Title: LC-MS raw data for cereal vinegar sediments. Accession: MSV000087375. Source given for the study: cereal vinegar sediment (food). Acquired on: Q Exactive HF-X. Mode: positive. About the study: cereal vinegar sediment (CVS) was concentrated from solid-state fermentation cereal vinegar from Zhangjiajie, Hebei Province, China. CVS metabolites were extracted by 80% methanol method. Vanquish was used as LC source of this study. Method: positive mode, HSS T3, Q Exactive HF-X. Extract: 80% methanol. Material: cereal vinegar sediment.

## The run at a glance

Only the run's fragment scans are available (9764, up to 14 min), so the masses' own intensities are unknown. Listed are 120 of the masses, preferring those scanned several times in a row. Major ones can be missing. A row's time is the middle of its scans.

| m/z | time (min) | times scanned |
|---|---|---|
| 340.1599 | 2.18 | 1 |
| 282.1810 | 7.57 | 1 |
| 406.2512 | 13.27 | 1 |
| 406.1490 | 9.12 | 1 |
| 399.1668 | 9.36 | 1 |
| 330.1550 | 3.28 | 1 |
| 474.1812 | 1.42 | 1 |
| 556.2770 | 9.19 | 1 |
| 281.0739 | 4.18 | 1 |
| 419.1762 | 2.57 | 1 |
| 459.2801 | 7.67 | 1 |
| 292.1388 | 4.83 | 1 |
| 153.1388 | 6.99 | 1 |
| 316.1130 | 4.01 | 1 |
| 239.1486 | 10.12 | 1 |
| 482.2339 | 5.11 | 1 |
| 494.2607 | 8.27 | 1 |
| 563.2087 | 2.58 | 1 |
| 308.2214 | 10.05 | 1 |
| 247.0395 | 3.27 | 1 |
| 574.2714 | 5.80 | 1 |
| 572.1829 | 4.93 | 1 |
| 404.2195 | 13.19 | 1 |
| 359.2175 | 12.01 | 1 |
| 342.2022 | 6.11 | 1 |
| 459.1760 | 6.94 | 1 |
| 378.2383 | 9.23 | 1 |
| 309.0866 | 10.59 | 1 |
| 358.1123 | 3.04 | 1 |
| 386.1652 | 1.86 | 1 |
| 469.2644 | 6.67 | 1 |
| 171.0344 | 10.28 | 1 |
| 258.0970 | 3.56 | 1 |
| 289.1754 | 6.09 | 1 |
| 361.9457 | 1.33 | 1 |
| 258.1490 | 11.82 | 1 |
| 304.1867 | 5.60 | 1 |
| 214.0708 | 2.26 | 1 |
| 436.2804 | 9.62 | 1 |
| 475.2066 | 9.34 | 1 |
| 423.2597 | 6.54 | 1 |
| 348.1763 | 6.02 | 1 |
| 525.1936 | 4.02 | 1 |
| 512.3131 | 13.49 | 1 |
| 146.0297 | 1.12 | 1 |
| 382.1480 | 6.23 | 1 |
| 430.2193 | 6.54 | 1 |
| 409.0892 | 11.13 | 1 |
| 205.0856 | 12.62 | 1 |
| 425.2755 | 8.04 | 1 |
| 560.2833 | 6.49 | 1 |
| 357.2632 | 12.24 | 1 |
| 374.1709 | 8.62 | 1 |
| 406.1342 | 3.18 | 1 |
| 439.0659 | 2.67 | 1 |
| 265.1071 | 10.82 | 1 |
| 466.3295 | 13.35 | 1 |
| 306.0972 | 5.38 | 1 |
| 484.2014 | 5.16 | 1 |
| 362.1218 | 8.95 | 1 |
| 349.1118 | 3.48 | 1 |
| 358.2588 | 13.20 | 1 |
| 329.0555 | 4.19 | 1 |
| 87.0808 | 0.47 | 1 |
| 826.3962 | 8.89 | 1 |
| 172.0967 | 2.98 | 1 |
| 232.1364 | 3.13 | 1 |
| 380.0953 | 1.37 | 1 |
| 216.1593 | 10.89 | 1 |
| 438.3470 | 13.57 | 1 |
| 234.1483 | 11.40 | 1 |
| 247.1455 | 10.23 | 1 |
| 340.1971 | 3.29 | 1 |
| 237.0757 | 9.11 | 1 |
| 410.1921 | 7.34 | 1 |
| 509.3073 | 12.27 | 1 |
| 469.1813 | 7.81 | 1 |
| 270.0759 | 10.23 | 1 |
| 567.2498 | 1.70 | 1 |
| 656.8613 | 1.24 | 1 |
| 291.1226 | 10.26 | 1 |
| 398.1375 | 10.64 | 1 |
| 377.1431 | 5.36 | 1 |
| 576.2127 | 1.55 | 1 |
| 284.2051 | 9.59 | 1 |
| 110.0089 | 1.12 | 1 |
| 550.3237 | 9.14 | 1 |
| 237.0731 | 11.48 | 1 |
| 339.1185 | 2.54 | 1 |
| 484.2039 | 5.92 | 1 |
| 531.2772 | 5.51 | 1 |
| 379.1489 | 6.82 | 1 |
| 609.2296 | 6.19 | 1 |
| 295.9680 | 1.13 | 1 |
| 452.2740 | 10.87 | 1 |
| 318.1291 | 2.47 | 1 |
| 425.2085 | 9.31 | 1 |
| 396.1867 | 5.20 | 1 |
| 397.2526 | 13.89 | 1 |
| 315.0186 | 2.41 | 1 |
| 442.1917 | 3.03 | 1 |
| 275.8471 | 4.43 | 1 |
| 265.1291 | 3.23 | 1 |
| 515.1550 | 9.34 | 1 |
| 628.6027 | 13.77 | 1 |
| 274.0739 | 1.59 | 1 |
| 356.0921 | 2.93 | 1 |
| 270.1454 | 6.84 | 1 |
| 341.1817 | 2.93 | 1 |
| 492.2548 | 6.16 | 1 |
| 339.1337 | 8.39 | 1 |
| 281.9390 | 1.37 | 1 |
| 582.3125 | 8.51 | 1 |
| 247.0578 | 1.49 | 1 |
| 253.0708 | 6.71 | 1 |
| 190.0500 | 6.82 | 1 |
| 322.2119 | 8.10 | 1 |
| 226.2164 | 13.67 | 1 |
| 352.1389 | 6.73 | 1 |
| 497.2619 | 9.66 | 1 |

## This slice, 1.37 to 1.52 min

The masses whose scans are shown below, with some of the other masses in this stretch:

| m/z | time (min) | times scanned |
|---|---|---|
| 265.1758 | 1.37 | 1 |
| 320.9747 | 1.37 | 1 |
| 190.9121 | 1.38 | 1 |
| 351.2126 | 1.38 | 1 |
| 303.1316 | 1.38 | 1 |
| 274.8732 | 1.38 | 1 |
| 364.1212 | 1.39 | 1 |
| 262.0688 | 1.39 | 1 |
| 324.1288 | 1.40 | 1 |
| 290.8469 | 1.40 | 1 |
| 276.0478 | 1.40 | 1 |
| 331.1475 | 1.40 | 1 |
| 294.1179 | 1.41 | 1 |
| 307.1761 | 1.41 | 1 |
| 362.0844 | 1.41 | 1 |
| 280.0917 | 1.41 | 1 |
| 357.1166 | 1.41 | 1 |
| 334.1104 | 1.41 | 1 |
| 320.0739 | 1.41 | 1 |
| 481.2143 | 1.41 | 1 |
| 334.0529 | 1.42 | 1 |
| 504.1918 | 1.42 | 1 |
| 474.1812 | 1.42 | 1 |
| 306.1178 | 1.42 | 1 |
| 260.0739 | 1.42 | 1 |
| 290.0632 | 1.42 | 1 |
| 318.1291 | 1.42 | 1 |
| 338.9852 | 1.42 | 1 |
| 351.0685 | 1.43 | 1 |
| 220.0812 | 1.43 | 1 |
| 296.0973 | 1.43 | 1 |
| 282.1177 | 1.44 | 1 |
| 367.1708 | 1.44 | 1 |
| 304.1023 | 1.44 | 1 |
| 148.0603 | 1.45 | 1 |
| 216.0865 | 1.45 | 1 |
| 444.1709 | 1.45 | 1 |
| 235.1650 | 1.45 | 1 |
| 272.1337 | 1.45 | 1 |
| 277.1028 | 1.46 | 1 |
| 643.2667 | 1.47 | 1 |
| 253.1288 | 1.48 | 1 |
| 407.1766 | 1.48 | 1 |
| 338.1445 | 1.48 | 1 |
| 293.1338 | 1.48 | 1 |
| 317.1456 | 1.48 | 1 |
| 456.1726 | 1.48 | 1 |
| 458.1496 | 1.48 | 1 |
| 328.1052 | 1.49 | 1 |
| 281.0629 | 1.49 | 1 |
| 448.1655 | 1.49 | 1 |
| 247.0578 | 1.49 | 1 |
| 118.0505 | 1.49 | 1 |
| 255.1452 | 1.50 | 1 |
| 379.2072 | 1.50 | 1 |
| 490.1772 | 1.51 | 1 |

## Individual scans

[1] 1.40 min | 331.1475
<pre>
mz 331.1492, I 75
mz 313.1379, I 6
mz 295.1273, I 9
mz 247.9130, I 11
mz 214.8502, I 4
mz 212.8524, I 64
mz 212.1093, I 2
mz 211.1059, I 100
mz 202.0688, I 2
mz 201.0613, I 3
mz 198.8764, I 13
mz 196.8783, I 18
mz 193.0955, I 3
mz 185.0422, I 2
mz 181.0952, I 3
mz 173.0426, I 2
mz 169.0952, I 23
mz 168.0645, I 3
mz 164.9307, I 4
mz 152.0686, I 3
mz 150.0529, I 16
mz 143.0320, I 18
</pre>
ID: Ion C12H24N2NaO7+, likely [M+Na]+ of C12H24N2O7; structure open.
Peak assignments:
  331.1492 = C12H24N2NaO7+ (precursor)
  313.1379 = C12H22N2NaO6+ loss of H2O
  211.1059 = C8H16N2NaO3+ loss of C4H8O4
  169.0952 = C6H14N2NaO2+ loss of C6H10O5
  150.0529 = C6H9NNaO2+ loss of C6H15NO5
  143.0320 = C4H8NaO4+ loss of C8H16N2O3

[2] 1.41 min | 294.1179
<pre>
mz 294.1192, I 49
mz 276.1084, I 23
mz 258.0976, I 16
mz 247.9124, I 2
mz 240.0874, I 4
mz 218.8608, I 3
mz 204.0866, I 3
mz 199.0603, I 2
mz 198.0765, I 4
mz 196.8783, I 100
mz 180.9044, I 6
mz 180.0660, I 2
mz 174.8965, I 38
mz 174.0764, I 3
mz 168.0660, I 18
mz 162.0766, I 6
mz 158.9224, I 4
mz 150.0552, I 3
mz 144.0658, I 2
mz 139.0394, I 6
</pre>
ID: Ion C11H20NO8+, likely [M+H]+ of C11H19NO8; structure open. Some main peaks are unassigned, so the spectrum may be mixed.

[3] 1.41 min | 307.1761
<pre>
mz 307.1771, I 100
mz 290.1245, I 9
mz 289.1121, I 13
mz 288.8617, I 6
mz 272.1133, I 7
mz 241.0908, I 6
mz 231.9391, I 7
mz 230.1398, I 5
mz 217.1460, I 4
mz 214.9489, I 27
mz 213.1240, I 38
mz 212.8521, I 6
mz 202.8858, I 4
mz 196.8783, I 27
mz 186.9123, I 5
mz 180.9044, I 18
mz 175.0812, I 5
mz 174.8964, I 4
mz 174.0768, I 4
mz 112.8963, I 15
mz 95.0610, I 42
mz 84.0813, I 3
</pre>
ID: Tentative composition C15H23N4O3+.

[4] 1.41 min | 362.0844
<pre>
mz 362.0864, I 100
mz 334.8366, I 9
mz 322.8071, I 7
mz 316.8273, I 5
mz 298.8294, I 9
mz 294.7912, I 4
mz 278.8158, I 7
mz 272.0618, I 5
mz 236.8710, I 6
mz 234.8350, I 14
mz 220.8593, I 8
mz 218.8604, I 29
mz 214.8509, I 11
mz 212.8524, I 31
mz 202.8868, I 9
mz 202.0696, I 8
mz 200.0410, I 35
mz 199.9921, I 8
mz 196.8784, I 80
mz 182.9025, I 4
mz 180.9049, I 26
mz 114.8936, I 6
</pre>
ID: The ion is C12H21KNO9+. Another ion of the same compound would help confirm this.

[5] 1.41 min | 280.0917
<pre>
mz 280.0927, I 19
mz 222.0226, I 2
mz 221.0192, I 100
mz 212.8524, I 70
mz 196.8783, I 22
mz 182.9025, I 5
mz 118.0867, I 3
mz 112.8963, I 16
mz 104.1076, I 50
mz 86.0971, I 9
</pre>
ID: Best structure, with high confidence: Glycero-3-phosphocholine, C[N+](C)(C)CCOP(=O)([O-])OCC(O)CO (C8H20NO6P, [M+Na]+).
Chance of each structure for C8H20NO6P [M+Na]+:
  Glycero-3-phosphocholine, C[N+](C)(C)CCOP(=O)([O-])OCC(O)CO 0.91
  other 0.09
Peak assignments:
  280.0927 = C8H20NNaO6P+ (precursor)
  221.0192 = C5H11NaO6P+ loss of C3H9N
  104.1076 = C5H14NO+ choline
  86.0971 = C5H12N+ loss of C3H8NaO6P

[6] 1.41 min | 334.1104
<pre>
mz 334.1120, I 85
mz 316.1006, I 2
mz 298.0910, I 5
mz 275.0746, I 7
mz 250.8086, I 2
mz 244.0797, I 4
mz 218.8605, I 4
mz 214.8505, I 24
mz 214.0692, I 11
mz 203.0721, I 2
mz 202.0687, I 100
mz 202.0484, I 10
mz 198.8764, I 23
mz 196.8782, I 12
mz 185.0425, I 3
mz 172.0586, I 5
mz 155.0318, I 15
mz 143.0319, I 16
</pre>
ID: Ion C11H21NNaO9+, likely [M+Na]+ of C11H21NO9; structure open.
Peak assignments:
  334.1120 = C11H21NNaO9+ (precursor)
  275.0746 = C9H16NaO8+ loss of C2H5NO
  214.0692 = C7H13NNaO5+ loss of C4H8O4
  202.0687 = C6H13NNaO5+ loss of C5H8O4
  172.0586 = C5H11NNaO4+ loss of C6H10O5
  155.0318 = C5H8NaO4+ loss of C6H13NO5
  143.0319 = C4H8NaO4+ loss of C7H13NO5

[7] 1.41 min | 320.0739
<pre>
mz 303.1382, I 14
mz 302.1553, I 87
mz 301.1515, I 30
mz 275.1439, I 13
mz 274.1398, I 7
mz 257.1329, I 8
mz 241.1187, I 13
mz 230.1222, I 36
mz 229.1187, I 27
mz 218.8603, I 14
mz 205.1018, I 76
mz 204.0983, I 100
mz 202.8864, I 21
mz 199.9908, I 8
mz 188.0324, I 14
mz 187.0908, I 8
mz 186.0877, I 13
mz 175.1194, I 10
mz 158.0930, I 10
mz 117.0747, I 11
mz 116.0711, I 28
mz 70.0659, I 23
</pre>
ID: Tentative composition C10H19KNO8+. Another ion of the same compound would help confirm this.

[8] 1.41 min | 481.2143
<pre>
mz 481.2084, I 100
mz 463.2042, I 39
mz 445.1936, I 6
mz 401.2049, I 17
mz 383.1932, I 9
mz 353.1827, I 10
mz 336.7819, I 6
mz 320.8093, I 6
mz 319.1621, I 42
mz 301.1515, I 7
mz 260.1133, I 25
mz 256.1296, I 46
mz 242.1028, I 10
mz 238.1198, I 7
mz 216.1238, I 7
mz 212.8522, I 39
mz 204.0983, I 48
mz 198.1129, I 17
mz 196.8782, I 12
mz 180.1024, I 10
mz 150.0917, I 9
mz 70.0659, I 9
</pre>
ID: Losses from the precursor: C6H10O5 to 319.1621, C6H12O6 to 301.1515. Formula candidates: C18H33N4O11+, score 0.55. If right, neutral C18H32N4O11, [M+H]+. If C18H33N4O11+: fragment formulas: 463.2042 C18H31N4O10+, 445.1936 C18H29N4O9+, 319.1621 C12H23N4O6+, 260.1133 C11H18NO6+, 256.1296 C11H18N3O4+, 242.1028 C11H16NO5+, 238.1198 C11H16N3O3+, 216.1238 C10H18NO4+, 204.0983 C7H14N3O4+, 198.1129 C10H16NO3+, 180.1024 C10H14NO2+, 150.0917 C9H12NO+, 70.0659 C4H8N+. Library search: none.

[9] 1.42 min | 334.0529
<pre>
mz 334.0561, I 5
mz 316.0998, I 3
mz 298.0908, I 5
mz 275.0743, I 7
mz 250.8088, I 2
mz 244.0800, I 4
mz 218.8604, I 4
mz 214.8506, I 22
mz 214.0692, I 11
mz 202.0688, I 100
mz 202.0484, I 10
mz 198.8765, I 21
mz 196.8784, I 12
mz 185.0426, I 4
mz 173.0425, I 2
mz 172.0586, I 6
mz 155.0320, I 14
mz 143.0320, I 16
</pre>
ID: The ion is C10H17KNO9+. Another ion of the same compound would help confirm this.

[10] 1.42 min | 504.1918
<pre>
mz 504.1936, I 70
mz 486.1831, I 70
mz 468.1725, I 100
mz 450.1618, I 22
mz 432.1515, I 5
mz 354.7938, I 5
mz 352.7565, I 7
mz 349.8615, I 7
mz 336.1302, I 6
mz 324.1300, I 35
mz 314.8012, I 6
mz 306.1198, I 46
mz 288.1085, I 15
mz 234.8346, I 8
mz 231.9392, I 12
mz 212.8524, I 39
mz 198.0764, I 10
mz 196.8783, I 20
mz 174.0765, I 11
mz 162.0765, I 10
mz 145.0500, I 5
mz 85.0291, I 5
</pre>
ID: Ion C18H34NO15+, likely [M+H]+ of C18H33NO15; structure open.
Peak assignments:
  504.1936 = C18H34NO15+ (precursor)
  486.1831 = C18H32NO14+ loss of H2O
  468.1725 = C18H30NO13+ loss of 2 H2O
  450.1618 = C18H28NO12+ loss of 3 H2O
  432.1515 = C18H26NO11+
  336.1302 = C13H22NO9+ loss of C5H12O6
  324.1300 = C12H22NO9+ loss of C6H12O6
  306.1198 = C12H20NO8+ loss of C6H14O7
  198.0764 = C9H12NO4+
  174.0765 = C7H12NO4+
  162.0765 = C6H12NO4+
  145.0500 = C6H9O4+
  85.0291 = C4H5O2+

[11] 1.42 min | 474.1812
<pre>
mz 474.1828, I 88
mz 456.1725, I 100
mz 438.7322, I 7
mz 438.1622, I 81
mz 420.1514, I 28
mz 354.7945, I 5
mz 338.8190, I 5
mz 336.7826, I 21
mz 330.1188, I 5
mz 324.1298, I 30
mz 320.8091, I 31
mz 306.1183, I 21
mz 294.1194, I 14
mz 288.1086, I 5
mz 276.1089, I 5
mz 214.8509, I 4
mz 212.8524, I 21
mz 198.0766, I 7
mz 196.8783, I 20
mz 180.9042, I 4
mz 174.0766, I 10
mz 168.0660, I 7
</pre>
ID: Ion C17H32NO14+, likely [M+H]+ of C17H31NO14; structure open.
Peak assignments:
  474.1828 = C17H32NO14+ (precursor)
  456.1725 = C17H30NO13+ loss of H2O
  438.1622 = C17H28NO12+ loss of 2 H2O
  420.1514 = C17H26NO11+ loss of 3 H2O
  330.1188 = C14H20NO8+
  324.1298 = C12H22NO9+ loss of C5H10O5
  294.1194 = C11H20NO8+ loss of C6H12O6
  276.1089 = C11H18NO7+ loss of C6H14O7
  198.0766 = C9H12NO4+
  174.0766 = C7H12NO4+
  168.0660 = C8H10NO3+

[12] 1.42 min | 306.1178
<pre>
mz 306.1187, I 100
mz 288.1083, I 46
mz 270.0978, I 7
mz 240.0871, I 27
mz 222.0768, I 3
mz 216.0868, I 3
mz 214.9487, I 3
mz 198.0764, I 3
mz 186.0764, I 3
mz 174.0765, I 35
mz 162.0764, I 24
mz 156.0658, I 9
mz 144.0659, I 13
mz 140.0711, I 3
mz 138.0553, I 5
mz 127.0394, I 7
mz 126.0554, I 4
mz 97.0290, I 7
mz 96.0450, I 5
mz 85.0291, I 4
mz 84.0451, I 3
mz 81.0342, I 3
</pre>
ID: The ion is C12H20NO8+.
Peak assignments:
  306.1187 = C12H20NO8+ (precursor)
  288.1083 = C12H18NO7+ loss of H2O
  270.0978 = C12H16NO6+ loss of 2 H2O
  240.0871 = C11H14NO5+
  222.0768 = C11H12NO4+
  216.0868 = C9H14NO5+ loss of C3H6O3
  198.0764 = C9H12NO4+ loss of C3H8O4
  186.0764 = C8H12NO4+ loss of C4H8O4
  174.0765 = C7H12NO4+ loss of C5H8O4
  162.0764 = C6H12NO4+ loss of C6H8O4
  156.0658 = C7H10NO3+ loss of C5H10O5
  144.0659 = C6H10NO3+ loss of C6H10O5
  140.0711 = C7H10NO2+ loss of C5H10O6
  138.0553 = C7H8NO2+ loss of C5H12O6
  127.0394 = C6H7O3+ loss of C6H13NO5
  126.0554 = C6H8NO2+ loss of C6H12O6
  97.0290 = C5H5O2+
  96.0450 = C5H6NO+
  85.0291 = C4H5O2+
  84.0451 = C4H6NO+
  81.0342 = C5H5O+

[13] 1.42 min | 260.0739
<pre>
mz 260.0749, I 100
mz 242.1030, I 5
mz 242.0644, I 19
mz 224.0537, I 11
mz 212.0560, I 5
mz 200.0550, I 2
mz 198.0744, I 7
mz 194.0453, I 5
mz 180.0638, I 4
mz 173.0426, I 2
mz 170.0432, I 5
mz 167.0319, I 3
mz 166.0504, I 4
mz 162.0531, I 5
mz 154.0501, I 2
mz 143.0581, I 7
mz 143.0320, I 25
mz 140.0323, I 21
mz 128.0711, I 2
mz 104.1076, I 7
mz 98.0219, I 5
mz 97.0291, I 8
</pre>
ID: Ion C8H15NNaO7+, likely [M+Na]+ of C8H15NO7; structure open.
Peak assignments:
  260.0749 = C8H15NNaO7+ (precursor)
  242.0644 = C8H13NNaO6+ loss of H2O
  198.0744 = C7H13NNaO4+ loss of CH2O3
  180.0638 = C7H11NNaO3+ loss of CH4O4
  173.0426 = C5H10NaO5+ loss of C3H5NO2
  170.0432 = C5H9NNaO4+ loss of C3H6O3
  167.0319 = C6H8NaO4+ loss of C2H7NO3
  166.0504 = C8H8NO3+
  154.0501 = C7H8NO3+
  143.0320 = C4H8NaO4+ loss of C4H7NO3
  140.0323 = C4H7NNaO3+ loss of C4H8O4
  128.0711 = C6H10NO2+ loss of C2H5NaO5
  104.1076 = C5H14NO+ loss of C3HNaO6
  98.0219 = C2H5NNaO2+ loss of C6H10O5
  97.0291 = C5H5O2+

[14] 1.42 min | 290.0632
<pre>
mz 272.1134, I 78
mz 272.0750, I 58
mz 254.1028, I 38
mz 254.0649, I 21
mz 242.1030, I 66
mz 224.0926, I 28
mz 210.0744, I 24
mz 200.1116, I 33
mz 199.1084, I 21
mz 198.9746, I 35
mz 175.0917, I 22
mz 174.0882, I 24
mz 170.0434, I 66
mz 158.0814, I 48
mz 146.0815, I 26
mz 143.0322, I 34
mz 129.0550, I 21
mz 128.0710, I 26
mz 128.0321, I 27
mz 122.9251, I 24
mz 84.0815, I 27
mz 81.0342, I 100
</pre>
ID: The ion is C9H17KNO7+. Another ion of the same compound would help confirm this.

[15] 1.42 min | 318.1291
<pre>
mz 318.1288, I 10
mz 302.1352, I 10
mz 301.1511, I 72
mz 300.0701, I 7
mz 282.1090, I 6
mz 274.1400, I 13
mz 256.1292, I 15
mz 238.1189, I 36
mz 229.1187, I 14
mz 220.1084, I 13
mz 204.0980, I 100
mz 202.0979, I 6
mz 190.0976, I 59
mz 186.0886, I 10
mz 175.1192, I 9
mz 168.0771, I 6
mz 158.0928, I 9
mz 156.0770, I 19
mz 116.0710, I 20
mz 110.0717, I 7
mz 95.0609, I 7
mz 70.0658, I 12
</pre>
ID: Ion C12H20N3O7+, likely [M+H]+ of C12H19N3O7; structure open.
Peak assignments:
  318.1288 = C12H20N3O7+ (precursor)
  282.1090 = C12H16N3O5+ loss of 2 H2O
  274.1400 = C11H20N3O5+ loss of CO2
  238.1189 = C11H16N3O3+ loss of CH4O4
  229.1187 = C10H17N2O4+ loss of C2H3NO3
  220.1084 = C11H14N3O2+
  204.0980 = C7H14N3O4+ loss of C5H6O3
  202.0979 = C11H12N3O+
  190.0976 = C10H12N3O+
  186.0886 = C7H12N3O3+ loss of C5H8O4
  168.0771 = C7H10N3O2+ loss of C5H10O5
  158.0928 = C6H12N3O2+ loss of C6H8O5
  156.0770 = C6H10N3O2+ loss of C6H10O5
  116.0710 = C5H10NO2+
  110.0717 = C5H8N3+
  95.0609 = C5H7N2+
  70.0658 = C4H8N+

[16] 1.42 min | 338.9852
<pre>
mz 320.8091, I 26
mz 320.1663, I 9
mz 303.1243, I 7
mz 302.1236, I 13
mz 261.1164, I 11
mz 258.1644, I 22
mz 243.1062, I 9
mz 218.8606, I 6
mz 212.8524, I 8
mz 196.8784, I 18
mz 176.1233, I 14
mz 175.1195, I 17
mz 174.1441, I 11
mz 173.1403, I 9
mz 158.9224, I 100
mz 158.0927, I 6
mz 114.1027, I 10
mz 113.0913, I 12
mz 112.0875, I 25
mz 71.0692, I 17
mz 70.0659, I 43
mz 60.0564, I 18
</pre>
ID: Losses from the precursor: C6H12O6 to 158.9224. Fragments with one fitting formula: 114.1027 C5H12N3+, 112.0875 C5H10N3+, 70.0659 C4H8N+. Often a marker: 70.0659 (proline immonium); isomers are possible. No confident formula. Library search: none.

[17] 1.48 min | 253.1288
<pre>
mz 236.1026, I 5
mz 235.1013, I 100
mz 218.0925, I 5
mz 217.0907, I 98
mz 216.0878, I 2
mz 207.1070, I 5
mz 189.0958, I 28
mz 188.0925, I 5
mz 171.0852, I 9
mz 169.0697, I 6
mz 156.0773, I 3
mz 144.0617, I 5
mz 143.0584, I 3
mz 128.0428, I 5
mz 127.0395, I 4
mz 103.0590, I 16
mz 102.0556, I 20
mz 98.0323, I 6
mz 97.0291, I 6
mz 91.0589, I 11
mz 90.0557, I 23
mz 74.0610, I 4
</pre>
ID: Fragments with one fitting formula: 102.0556 C4H8NO2+, 90.0557 C3H8NO2+. No confident formula. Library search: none.

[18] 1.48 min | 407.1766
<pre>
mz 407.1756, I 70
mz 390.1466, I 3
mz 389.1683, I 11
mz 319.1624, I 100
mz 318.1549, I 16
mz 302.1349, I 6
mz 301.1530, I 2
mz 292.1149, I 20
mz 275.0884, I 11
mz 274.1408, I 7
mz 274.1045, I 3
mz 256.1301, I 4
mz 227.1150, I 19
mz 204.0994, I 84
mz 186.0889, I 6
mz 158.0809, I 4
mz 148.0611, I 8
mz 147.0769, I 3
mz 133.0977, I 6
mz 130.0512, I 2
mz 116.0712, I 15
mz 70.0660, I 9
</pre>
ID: Losses from the precursor: H2O to 389.1683, C6H12O6 to 227.1150, C8H13NO5 to 204.0994. Formula candidates: C15H27N4O9+, score 0.87. If right, neutral C15H26N4O9, [M+H]+. If C15H27N4O9+: fragment formulas: 389.1683 C15H25N4O8+, 319.1624 C12H23N4O6+, 302.1349 C12H20N3O6+, 292.1149 C10H18N3O7+, 275.0884 C10H15N2O7+, 274.1408 C11H20N3O5+, 256.1301 C11H18N3O4+, 227.1150 C9H15N4O3+, 204.0994 C7H14N3O4+, 186.0889 C7H12N3O3+, 148.0611 C5H10NO4+, 133.0977 C5H13N2O2+, 116.0712 C5H10NO2+, 70.0660 C4H8N+. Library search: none.

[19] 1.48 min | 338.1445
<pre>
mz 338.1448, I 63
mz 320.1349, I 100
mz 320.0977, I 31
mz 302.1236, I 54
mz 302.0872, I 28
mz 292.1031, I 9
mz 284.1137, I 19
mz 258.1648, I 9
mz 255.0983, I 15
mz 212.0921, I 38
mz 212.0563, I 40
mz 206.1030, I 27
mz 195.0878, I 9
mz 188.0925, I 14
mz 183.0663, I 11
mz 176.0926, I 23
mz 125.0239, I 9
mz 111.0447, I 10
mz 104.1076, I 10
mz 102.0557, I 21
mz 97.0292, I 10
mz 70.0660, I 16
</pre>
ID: Ion C13H24NO9+, likely [M+H]+ of C13H23NO9; structure open.
Peak assignments:
  338.1448 = C13H24NO9+ (precursor)
  320.1349 = C13H22NO8+ loss of H2O
  292.1031 = C11H18NO8+ loss of C2H6O
  284.1137 = C13H18NO6+ loss of 3 H2O
  212.0921 = C10H14NO4+
  206.1030 = C8H16NO5+ loss of C5H8O4
  195.0878 = C7H15O6+ loss of C6H9NO3
  188.0925 = C8H14NO4+ loss of C5H10O5
  183.0663 = C9H11O4+
  176.0926 = C7H14NO4+ loss of C6H10O5
  125.0239 = C6H5O3+
  111.0447 = C6H7O2+
  104.1076 = C5H14NO+
  102.0557 = C4H8NO2+
  97.0292 = C5H5O2+
  70.0660 = C4H8N+

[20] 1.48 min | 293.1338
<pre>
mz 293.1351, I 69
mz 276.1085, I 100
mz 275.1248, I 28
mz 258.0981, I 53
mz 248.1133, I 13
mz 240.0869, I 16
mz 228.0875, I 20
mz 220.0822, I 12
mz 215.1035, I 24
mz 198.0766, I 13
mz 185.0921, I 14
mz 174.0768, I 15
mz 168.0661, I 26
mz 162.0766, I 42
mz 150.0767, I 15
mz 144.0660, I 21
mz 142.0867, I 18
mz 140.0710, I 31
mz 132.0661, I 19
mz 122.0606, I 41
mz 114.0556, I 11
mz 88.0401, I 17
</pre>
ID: Ion C11H21N2O7+, likely [M+H]+ of C11H20N2O7; structure open.
Peak assignments:
  293.1351 = C11H21N2O7+ (precursor)
  276.1085 = C11H18NO7+ loss of NH3
  275.1248 = C11H19N2O6+ loss of H2O
  258.0981 = C11H16NO6+ loss of H2O + NH3
  248.1133 = C10H18NO6+ loss of CH3NO
  240.0869 = C11H14NO5+ loss of 2 H2O + NH3
  228.0875 = C10H14NO5+
  220.0822 = C8H14NO6+ loss of C3H7NO
  215.1035 = C9H15N2O4+ loss of C2H6O3
  198.0766 = C9H12NO4+
  185.0921 = C8H13N2O3+ loss of C3H8O4
  174.0768 = C7H12NO4+ loss of C4H9NO3
  168.0661 = C8H10NO3+
  162.0766 = C6H12NO4+ loss of C5H9NO3
  150.0767 = C5H12NO4+ loss of C6H9NO3
  144.0660 = C6H10NO3+ loss of C5H11NO4
  142.0867 = C7H12NO2+ loss of C4H9NO5
  140.0710 = C7H10NO2+ loss of C4H11NO5
  132.0661 = C5H10NO3+ loss of C6H11NO4
  122.0606 = C7H8NO+
  114.0556 = C5H8NO2+ loss of C6H13NO5
  88.0401 = C3H6NO2+

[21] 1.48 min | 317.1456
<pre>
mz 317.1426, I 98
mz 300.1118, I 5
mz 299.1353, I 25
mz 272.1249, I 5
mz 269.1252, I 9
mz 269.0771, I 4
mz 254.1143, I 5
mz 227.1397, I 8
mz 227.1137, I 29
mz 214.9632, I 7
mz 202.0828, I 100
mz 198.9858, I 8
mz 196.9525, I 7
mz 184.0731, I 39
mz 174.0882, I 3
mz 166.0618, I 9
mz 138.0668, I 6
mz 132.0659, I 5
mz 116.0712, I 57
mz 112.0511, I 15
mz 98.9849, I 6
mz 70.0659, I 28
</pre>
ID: Fragments with one fitting formula: 138.0668 C6H8N3O+, 116.0712 C5H10NO2+, 112.0511 C4H6N3O+, 70.0659 C4H8N+. Often a marker: 70.0659 (proline immonium); isomers are possible. No confident formula. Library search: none.

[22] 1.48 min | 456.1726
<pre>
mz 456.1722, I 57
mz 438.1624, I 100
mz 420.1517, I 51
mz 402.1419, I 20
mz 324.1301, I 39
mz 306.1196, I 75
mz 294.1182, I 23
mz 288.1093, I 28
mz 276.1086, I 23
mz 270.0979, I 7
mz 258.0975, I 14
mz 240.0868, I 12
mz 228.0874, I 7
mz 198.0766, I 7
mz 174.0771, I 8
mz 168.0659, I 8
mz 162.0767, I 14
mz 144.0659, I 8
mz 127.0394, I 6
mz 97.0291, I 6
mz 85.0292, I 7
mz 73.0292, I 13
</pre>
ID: Ion C17H30NO13+, likely [M+H]+ of C17H29NO13; structure open.
Peak assignments:
  456.1722 = C17H30NO13+ (precursor)
  438.1624 = C17H28NO12+ loss of H2O
  420.1517 = C17H26NO11+ loss of 2 H2O
  402.1419 = C17H24NO10+ loss of 3 H2O
  324.1301 = C12H22NO9+ loss of C5H8O4
  306.1196 = C12H20NO8+ loss of C5H10O5
  288.1093 = C12H18NO7+ loss of C5H12O6
  276.1086 = C11H18NO7+ loss of C6H12O6
  258.0975 = C11H16NO6+ loss of C6H14O7
  240.0868 = C11H14NO5+
  228.0874 = C10H14NO5+
  198.0766 = C9H12NO4+
  174.0771 = C7H12NO4+
  168.0659 = C8H10NO3+
  162.0767 = C6H12NO4+
  144.0659 = C6H10NO3+
  127.0394 = C6H7O3+
  97.0291 = C5H5O2+
  85.0292 = C4H5O2+
  73.0292 = C3H5O2+

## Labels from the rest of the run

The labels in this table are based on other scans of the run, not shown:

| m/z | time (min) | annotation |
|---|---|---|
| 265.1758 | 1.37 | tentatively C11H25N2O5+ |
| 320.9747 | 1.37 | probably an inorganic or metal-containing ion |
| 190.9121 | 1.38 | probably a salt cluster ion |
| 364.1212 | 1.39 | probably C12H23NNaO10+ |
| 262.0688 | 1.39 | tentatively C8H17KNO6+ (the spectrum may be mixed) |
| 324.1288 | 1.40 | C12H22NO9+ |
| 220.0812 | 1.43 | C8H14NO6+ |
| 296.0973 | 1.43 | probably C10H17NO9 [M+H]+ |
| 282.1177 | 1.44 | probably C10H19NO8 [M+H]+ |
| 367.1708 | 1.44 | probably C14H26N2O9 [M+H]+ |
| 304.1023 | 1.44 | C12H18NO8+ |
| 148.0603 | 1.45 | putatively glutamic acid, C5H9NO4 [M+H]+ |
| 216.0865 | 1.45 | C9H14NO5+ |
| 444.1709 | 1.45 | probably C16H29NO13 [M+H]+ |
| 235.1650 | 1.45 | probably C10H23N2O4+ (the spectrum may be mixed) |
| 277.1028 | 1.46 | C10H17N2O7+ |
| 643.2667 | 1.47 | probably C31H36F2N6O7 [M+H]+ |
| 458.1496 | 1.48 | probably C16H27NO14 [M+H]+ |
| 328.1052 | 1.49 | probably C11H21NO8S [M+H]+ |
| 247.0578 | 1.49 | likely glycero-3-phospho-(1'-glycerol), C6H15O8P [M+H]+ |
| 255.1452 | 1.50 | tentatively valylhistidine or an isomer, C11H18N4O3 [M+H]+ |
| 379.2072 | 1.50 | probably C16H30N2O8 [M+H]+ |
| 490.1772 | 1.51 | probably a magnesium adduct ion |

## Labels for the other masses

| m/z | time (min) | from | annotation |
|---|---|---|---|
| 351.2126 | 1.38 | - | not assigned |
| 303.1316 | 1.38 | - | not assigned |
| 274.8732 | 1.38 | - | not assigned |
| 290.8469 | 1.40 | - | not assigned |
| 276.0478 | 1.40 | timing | probably [M+K]+ of the molecule that gives 260.0739 (C8H15NO7) |
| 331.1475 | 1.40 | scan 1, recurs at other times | probably C12H24N2O7 [M+Na]+ (perhaps background, or a peak's tail) |
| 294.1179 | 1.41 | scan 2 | probably C11H19NO8 [M+H]+ (the spectrum may be mixed) |
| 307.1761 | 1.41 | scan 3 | tentatively C15H23N4O3+ |
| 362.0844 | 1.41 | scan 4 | probably C12H21KNO9+ |
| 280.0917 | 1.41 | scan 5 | Glycero-3-phosphocholine, C8H20NO6P [M+Na]+ |
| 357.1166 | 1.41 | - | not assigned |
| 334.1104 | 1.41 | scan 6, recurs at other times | probably C11H21NO9 [M+Na]+ (perhaps background, or a peak's tail) |
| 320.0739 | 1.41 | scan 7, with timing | probably [M+K]+ of the molecule that gives 282.1177 (C10H19NO8) |
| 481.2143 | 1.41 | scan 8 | not assigned |
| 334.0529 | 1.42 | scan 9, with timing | probably [M+K]+ of the molecule that gives 296.0973 (C10H17NO9) |
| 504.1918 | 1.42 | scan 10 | probably C18H33NO15 [M+H]+ |
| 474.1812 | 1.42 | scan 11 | probably C17H31NO14 [M+H]+ |
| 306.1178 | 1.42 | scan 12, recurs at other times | C12H20NO8+ (perhaps background, or a peak's tail) |
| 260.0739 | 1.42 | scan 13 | probably C8H15NO7 [M+Na]+ |
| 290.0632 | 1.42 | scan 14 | probably C9H17KNO7+ |
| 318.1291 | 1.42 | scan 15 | probably C12H19N3O7 [M+H]+ |
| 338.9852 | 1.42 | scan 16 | not assigned |
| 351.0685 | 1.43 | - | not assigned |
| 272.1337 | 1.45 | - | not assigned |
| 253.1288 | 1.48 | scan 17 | not assigned |
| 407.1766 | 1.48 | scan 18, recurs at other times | not assigned (perhaps background, or a peak's tail) |
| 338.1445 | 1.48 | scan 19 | probably C13H23NO9 [M+H]+ |
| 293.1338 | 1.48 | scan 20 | probably C11H20N2O7 [M+H]+ |
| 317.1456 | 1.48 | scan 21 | not assigned |
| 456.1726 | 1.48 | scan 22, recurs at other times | probably C17H29NO13 [M+H]+ (perhaps background, or a peak's tail) |
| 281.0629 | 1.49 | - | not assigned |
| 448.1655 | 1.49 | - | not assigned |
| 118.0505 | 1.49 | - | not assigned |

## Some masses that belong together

- At 1.42 min, 2 masses probably come from one molecule, C8H15NO7: 260.0739 [M+Na]+ and 276.0478 [M+K]+.
- At 1.43 min, 2 masses probably come from one molecule, C10H17NO9: 296.0973 [M+H]+ and 334.0529 [M+K]+.
- At 1.44 min, 2 masses probably come from one molecule, C10H19NO8: 282.1177 [M+H]+ and 320.0739 [M+K]+.